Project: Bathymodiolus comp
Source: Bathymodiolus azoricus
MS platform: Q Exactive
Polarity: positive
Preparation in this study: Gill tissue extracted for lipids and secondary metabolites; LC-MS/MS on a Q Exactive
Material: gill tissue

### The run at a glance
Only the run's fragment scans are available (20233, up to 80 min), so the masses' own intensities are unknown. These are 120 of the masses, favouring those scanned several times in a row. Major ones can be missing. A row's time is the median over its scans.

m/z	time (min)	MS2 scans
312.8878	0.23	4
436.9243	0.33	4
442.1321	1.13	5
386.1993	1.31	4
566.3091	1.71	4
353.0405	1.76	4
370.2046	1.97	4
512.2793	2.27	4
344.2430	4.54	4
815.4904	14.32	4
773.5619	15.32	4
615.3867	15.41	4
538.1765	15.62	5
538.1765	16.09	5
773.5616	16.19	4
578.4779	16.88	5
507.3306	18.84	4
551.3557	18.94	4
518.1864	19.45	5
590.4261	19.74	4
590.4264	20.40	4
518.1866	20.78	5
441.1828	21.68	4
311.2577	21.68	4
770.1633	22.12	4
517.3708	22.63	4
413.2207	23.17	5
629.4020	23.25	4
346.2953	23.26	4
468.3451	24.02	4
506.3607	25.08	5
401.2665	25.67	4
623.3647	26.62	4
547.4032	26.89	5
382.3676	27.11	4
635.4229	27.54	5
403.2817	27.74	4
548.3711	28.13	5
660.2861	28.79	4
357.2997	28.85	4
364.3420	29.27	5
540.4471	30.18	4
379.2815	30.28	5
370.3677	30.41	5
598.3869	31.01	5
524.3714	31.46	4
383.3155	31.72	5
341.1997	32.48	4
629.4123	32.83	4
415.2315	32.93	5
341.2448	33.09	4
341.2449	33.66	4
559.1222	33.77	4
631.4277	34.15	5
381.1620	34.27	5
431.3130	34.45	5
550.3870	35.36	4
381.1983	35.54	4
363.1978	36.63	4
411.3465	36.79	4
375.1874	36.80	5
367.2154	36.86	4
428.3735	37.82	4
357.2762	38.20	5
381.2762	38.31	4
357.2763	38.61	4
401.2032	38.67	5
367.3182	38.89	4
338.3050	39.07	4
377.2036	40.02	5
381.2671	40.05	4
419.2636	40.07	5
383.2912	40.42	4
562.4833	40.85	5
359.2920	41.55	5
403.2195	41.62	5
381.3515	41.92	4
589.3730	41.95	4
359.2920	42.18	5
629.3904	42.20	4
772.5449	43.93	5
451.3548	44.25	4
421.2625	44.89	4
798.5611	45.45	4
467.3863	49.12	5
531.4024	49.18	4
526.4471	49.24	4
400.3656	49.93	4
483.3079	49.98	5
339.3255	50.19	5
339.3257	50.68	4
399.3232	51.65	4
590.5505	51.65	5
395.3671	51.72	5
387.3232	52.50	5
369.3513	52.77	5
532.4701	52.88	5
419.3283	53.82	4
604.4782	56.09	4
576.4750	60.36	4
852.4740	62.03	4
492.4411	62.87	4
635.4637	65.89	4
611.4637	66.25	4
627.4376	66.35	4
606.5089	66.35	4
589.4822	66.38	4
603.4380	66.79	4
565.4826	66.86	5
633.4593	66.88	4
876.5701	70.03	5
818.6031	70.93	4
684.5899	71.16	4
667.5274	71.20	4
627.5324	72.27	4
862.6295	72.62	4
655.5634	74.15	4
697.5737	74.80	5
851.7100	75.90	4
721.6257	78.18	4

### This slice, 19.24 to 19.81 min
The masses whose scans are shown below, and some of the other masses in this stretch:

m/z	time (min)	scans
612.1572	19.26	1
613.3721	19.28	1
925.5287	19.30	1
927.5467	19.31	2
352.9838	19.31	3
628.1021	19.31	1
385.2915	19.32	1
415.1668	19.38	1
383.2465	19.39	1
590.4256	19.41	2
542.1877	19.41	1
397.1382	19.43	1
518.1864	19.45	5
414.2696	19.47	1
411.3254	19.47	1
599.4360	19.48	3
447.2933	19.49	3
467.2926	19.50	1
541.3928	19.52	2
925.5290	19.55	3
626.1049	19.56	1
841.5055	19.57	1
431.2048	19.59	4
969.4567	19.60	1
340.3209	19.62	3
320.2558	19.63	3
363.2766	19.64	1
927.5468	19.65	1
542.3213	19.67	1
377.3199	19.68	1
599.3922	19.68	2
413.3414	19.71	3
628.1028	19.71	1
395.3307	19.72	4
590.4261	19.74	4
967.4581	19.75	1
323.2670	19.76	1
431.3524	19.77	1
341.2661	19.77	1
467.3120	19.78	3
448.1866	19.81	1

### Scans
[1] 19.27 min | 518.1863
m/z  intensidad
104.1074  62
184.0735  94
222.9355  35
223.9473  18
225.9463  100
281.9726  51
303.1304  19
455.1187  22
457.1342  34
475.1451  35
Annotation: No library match. Formula: undetermined. Small ions: 104.1074 C5H14NO+. Possible markers: 104.1074 (choline).

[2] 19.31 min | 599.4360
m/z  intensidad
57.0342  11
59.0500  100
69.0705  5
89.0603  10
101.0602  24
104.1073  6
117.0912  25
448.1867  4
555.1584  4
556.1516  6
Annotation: [M+H]+ of C30H62O11; a weak lead is CC(O)COC(C)COC(C)COC(C)COC(C)COCC(C)OCC(C)OCC(C)OCC(C)OCC(C)O or something close to it.
Annotated peaks: 57.0342 = C3H5O+; 59.0500 = C3H7O+; 69.0705 = C5H9+; 89.0603 = C4H9O2+; 101.0602 = C5H9O2+; 117.0912 = C6H13O2+

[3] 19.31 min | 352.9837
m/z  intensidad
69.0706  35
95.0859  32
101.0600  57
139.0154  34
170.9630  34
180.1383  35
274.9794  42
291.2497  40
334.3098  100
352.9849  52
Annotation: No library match. Formula: undetermined. Small ions: 101.0600 C5H9O2+, 95.0859 C7H11+, 69.0706 C5H9+.

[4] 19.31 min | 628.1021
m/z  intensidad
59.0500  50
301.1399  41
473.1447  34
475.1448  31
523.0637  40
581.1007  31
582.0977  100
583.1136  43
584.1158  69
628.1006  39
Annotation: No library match. Formula: undetermined. Neutral losses: CO2 to 584.1158, CH2O2 to 582.0977.

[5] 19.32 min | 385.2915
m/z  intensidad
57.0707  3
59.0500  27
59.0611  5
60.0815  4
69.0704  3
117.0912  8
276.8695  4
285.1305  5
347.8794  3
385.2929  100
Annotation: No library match. Formula: undetermined. Small ions: 117.0912 C6H13O2+, 69.0704 C5H9+, 60.0815 C3H10N+, 59.0611 C2H7N2+.

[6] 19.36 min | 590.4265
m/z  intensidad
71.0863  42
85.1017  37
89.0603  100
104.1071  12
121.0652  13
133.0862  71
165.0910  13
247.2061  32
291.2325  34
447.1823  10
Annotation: [M+NH4]+ of C31H56O9; a weak lead is CCCCCCCCCc1ccc(OCCOCCOCCOCCOCCOCCOCCOCCO)cc1 or something close to it. Likely class: Phenol ethers.
Annotated peaks: 71.0863 = C5H11+; 85.1017 = C6H13+; 121.0652 = C8H9O+; 165.0910 = C10H13O2+; 247.2061 = C17H27O+; 291.2325 = C19H31O2+
Structure candidates for C31H56O9 [M+NH4]+, most likely first: CCCCCCCCCc1ccc(OCCOCCOCCOCCOCCOCCOCCOCCO)cc1 42%; CCCCCCC(C)(C)c1ccc(OCCOCCOCCOCCOCCOCCOCCOCCO)cc1 7%; CCC(C)CCC(CC)c1ccc(OCCOCCOCCOCCOCCOCCOCCOCCO)cc1 3%; other 48%

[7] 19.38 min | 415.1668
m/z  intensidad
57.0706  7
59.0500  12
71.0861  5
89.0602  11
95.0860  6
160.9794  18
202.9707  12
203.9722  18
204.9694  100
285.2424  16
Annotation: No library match. Formula: undetermined. Small ions: 95.0860 C7H11+, 89.0602 C4H9O2+, 71.0861 C5H11+, 57.0706 C4H9+.

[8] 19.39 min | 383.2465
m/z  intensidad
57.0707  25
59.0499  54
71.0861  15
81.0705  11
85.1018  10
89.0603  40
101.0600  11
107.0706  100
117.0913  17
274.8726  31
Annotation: Ion C18H39O6S+, likely [M+H]+ of C18H38O6S; structure open. This ion alone may not settle the call.
Annotated peaks: 57.0707 = C4H9+; 59.0499 = C3H7O+; 71.0861 = C5H11+; 81.0705 = C6H9+; 85.1018 = C6H13+; 89.0603 = C4H9O2+; 101.0600 = C5H9O2+; 107.0706 = C4H11O3+; 117.0913 = C6H13O2+

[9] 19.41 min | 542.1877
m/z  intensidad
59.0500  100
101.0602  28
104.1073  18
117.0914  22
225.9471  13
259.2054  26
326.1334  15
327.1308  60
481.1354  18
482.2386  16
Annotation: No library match. Formula: undetermined. Small ions: 117.0914 C6H13O2+, 104.1073 C5H14NO+, 101.0602 C5H9O2+. Possible markers: 104.1073 (choline).

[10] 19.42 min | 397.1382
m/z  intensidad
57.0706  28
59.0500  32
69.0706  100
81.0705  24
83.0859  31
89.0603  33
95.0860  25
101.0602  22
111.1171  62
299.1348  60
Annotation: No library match. Ranked ion formulas (unconfirmed): C13H25N4O8S+ 0.20. Small ions: 111.1171 C8H15+, 101.0602 C5H9O2+, 95.0860 C7H11+, 89.0603 C4H9O2+, 83.0859 C6H11+, 81.0705 C6H9+, 69.0706 C5H9+, 57.0706 C4H9+. Possible markers: 89.0603 (polyethylene glycol unit).

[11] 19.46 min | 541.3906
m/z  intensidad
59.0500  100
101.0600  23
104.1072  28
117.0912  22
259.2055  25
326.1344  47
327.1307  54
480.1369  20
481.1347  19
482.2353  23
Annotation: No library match. Formula: undetermined. Small ions: 117.0912 C6H13O2+, 104.1072 C5H14NO+, 101.0600 C5H9O2+. Possible markers: 104.1072 (choline).

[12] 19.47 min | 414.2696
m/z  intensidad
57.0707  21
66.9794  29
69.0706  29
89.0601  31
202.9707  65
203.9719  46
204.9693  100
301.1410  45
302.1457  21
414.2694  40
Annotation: The ion is C24H38NaO4+. What was isolated is the M+1 isotope of that ion.

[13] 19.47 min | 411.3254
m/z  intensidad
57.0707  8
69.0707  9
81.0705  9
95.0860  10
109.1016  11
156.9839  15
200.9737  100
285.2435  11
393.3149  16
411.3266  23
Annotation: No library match. Formula: undetermined. Neutral losses: H2O to 393.3149. Small ions: 109.1016 C8H13+, 95.0860 C7H11+, 81.0705 C6H9+, 69.0707 C5H9+.

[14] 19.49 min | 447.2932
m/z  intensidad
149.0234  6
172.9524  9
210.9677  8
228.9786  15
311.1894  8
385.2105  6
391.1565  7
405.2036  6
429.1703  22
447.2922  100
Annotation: The ion is C21H44NaO8+. This ion alone may not settle the call.

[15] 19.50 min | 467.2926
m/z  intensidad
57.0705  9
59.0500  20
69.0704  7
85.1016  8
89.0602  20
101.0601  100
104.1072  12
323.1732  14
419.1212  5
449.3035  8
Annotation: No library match. Formula: undetermined. Small ions: 104.1072 C5H14NO+, 101.0601 C5H9O2+, 89.0602 C4H9O2+, 85.1016 C6H13+, 69.0704 C5H9+, 57.0705 C4H9+. Possible markers: 89.0602 (polyethylene glycol unit).

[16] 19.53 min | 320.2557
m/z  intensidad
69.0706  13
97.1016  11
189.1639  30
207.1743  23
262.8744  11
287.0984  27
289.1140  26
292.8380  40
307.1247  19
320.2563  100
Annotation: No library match. Formula: undetermined. Small ions: 97.1016 C7H13+, 69.0706 C5H9+.

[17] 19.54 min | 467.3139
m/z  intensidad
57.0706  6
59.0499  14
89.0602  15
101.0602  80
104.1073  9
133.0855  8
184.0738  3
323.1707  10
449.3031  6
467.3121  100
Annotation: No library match. Formula: undetermined. Small ions: 104.1073 C5H14NO+, 101.0602 C5H9O2+, 89.0602 C4H9O2+, 57.0706 C4H9+. Possible markers: 89.0602 (polyethylene glycol unit).

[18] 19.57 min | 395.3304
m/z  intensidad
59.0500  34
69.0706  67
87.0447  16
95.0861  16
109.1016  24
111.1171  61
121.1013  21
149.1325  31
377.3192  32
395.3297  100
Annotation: Tentative composition C28H43O+.
Annotated peaks: 59.0500 = C3H7O+; 69.0706 = C5H9+; 95.0861 = C7H11+; 109.1016 = C8H13+; 111.1171 = C8H15+; 121.1013 = C9H13+; 149.1325 = C11H17+; 395.3297 = C28H43O+ (precursor)
Structure candidates for C28H44O2 [M+H-H2O]+, most likely first: 25-hydroxyvitamin D2, C=C1CCC(O)CC1=CC=C1CCCC2(C)C1CCC2C(C)C=CC(C)C(C)(C)O 18%; C=C1CCC(O)CC1=CC=C1CCCC2(C)C(C(C)C=CCC(C)(C)O)CCC12C 8%; other 74%

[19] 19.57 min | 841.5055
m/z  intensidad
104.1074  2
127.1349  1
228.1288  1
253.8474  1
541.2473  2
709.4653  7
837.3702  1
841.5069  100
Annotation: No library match. Formula: undetermined. Neutral losses: C5H8O4 to 709.4653. Small ions: 104.1074 C5H14NO+. Possible markers: 104.1074 (choline).

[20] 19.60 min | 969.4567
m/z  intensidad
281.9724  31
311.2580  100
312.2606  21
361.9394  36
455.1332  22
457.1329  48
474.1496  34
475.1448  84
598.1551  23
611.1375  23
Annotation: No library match. Formula: undetermined.

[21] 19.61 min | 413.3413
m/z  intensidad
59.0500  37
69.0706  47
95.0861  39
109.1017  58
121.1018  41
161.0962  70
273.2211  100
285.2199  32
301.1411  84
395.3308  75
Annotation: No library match. Formula: undetermined. Small ions: 121.1018 C9H13+, 109.1017 C8H13+, 95.0861 C7H11+, 69.0706 C5H9+.

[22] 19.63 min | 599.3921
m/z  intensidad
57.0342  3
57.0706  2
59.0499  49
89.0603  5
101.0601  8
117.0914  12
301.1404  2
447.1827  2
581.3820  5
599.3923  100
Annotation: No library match. Formula: undetermined. Neutral losses: H2O to 581.3820. Small ions: 117.0914 C6H13O2+, 101.0601 C5H9O2+, 89.0603 C4H9O2+, 57.0342 C3H5O+.

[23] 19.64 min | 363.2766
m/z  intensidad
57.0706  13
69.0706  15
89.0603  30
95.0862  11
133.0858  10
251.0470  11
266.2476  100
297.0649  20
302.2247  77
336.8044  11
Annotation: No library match. Formula: undetermined. Small ions: 95.0862 C7H11+, 89.0603 C4H9O2+, 69.0706 C5H9+, 57.0706 C4H9+. Possible markers: 89.0603 (polyethylene glycol unit).

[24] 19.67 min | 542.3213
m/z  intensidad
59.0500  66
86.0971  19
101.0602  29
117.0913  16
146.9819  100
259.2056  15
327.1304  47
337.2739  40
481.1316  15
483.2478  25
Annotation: Ion C26H50NNaO7P+, likely [M+Na]+ of C26H50NO7P; structure open. Likely class: Glycerophospholipids.
Annotated peaks: 59.0500 = C3H7O+; 86.0971 = C5H12N+; 101.0602 = C5H9O2+; 117.0913 = C6H13O2+; 146.9819 = C2H5NaO4P+; 259.2056 = C18H27O+; 337.2739 = C21H37O3+; 483.2478 = C23H41NaO7P+

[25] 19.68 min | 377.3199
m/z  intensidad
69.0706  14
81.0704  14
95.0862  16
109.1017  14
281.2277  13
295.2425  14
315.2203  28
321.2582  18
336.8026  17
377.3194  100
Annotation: The ion is C28H41+. This ion alone may not settle the call.
Annotated peaks: 69.0706 = C5H9+; 81.0704 = C6H9+; 95.0862 = C7H11+; 109.1017 = C8H13+; 281.2277 = C21H29+; 295.2425 = C22H31+; 321.2582 = C24H33+; 377.3194 = C28H41+ (precursor)

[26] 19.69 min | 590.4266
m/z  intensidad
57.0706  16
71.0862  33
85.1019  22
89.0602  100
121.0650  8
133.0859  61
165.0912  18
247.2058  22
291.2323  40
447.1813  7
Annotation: [M+NH4]+ of C31H56O9; a weak lead is CCCCCCCCCc1ccc(OCCOCCOCCOCCOCCOCCOCCOCCO)cc1 or something close to it.
Annotated peaks: 57.0706 = C4H9+; 71.0862 = C5H11+; 85.1019 = C6H13+; 121.0650 = C8H9O+; 165.0912 = C10H13O2+; 247.2058 = C17H27O+; 291.2323 = C19H31O2+
Structure candidates for C31H56O9 [M+NH4]+, most likely first: CCCCCCCCCc1ccc(OCCOCCOCCOCCOCCOCCOCCOCCO)cc1 42%; CCCCCCC(C)(C)c1ccc(OCCOCCOCCOCCOCCOCCOCCOCCO)cc1 7%; CCC(C)CCC(CC)c1ccc(OCCOCCOCCOCCOCCOCCOCCOCCO)cc1 3%; other 48%

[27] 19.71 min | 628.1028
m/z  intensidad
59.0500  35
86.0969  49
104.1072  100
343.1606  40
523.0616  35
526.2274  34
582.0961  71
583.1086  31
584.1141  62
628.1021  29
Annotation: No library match. Formula: undetermined. Neutral losses: CO2 to 584.1141. Small ions: 104.1072 C5H14NO+, 86.0969 C5H12N+. Possible markers: 104.1072 (choline).

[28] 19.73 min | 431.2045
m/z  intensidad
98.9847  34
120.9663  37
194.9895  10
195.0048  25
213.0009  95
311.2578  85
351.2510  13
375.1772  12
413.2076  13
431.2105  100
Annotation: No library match. Formula: undetermined.

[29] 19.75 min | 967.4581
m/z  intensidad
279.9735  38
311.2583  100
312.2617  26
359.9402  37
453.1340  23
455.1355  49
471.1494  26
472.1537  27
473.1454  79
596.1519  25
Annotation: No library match. Formula: undetermined.

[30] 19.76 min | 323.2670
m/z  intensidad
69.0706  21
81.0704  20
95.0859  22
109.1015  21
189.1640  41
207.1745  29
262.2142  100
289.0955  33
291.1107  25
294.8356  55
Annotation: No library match. Formula: undetermined. Small ions: 109.1015 C8H13+, 95.0859 C7H11+, 81.0704 C6H9+, 69.0706 C5H9+.

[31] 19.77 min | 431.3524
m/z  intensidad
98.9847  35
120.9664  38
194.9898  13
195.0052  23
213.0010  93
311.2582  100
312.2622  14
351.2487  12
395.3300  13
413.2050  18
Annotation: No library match. Formula: undetermined.

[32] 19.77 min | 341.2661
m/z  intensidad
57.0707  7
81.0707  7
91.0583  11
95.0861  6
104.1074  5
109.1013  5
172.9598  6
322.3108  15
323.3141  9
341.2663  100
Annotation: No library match. Formula: undetermined. Small ions: 109.1013 C8H13+, 104.1074 C5H14NO+, 95.0861 C7H11+, 81.0707 C6H9+. Possible markers: 104.1074 (choline).

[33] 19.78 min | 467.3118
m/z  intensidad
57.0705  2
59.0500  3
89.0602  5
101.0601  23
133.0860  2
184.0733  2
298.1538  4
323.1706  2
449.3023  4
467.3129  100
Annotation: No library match. Ranked ion formulas (unconfirmed): C25H43N2O6+ 0.58; C23H48O7P+ 0.35. The first would be C25H42N2O6 as [M+H]+. Under C25H43N2O6+: fragment formulas: 449.3023 C25H41N2O5+, 101.0601 C5H9O2+, 59.0500 C3H7O+, 57.0705 C4H9+. Neutral losses: H2O to 449.3023.

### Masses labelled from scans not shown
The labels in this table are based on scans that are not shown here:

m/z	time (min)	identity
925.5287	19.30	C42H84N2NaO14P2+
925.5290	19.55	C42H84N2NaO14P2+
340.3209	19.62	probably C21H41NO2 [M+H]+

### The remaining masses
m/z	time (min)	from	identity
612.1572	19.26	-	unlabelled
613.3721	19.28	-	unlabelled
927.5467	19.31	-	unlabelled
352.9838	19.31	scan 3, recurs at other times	unlabelled (perhaps background, or a peak's tail)
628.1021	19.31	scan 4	unlabelled
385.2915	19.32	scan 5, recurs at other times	unlabelled (perhaps background, or a peak's tail)
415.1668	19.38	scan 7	unlabelled
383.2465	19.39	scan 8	probably C18H38O6S [M+H]+
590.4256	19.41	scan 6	tentatively CCCCCCCCCc1ccc(OCCOCCOCCOCCOCCOCCOCCOCCO)cc1 or an isomer, C31H56O9 [M+NH4]+, usually a lab contaminant
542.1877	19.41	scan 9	unlabelled
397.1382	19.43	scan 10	unlabelled
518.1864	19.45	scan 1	unlabelled
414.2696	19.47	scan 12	perhaps an isotope peak of C24H38NaO4+
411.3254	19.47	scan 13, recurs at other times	unlabelled (perhaps background, or a peak's tail)
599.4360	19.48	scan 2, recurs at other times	tentatively CC(O)COC(C)COC(C)COC(C)COC(C)COCC(C)OCC(C)OCC(C)OCC(C)OCC(C)O or an isomer, C30H62O11 [M+H]+, usually a lab contaminant (perhaps background, or a peak's tail)
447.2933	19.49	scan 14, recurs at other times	probably C21H44NaO8+ (perhaps background, or a peak's tail)
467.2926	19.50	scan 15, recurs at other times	unlabelled (perhaps background, or a peak's tail)
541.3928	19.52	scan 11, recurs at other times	unlabelled (perhaps background, or a peak's tail)
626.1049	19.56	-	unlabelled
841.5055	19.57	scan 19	unlabelled
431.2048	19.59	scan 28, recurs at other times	unlabelled (perhaps background, or a peak's tail)
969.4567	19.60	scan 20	unlabelled
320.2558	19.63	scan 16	unlabelled
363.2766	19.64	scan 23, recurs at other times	unlabelled (perhaps background, or a peak's tail)
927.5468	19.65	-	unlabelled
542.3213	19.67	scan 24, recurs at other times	probably C26H50NO7P [M+Na]+ (perhaps background, or a peak's tail)
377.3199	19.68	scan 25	probably C28H41+
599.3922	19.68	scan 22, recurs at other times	unlabelled (perhaps background, or a peak's tail)
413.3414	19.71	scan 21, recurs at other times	unlabelled (perhaps background, or a peak's tail)
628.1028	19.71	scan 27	unlabelled
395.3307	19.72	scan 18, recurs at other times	tentatively C28H43O+ (perhaps background, or a peak's tail)
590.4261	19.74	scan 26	tentatively CCCCCCCCCc1ccc(OCCOCCOCCOCCOCCOCCOCCOCCO)cc1 or an isomer, C31H56O9 [M+NH4]+, usually a lab contaminant
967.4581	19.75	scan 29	unlabelled
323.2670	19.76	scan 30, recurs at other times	unlabelled (perhaps background, or a peak's tail)
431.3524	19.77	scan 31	unlabelled
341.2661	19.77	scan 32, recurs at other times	unlabelled (perhaps background, or a peak's tail)
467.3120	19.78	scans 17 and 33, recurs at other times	unlabelled (perhaps background, or a peak's tail)
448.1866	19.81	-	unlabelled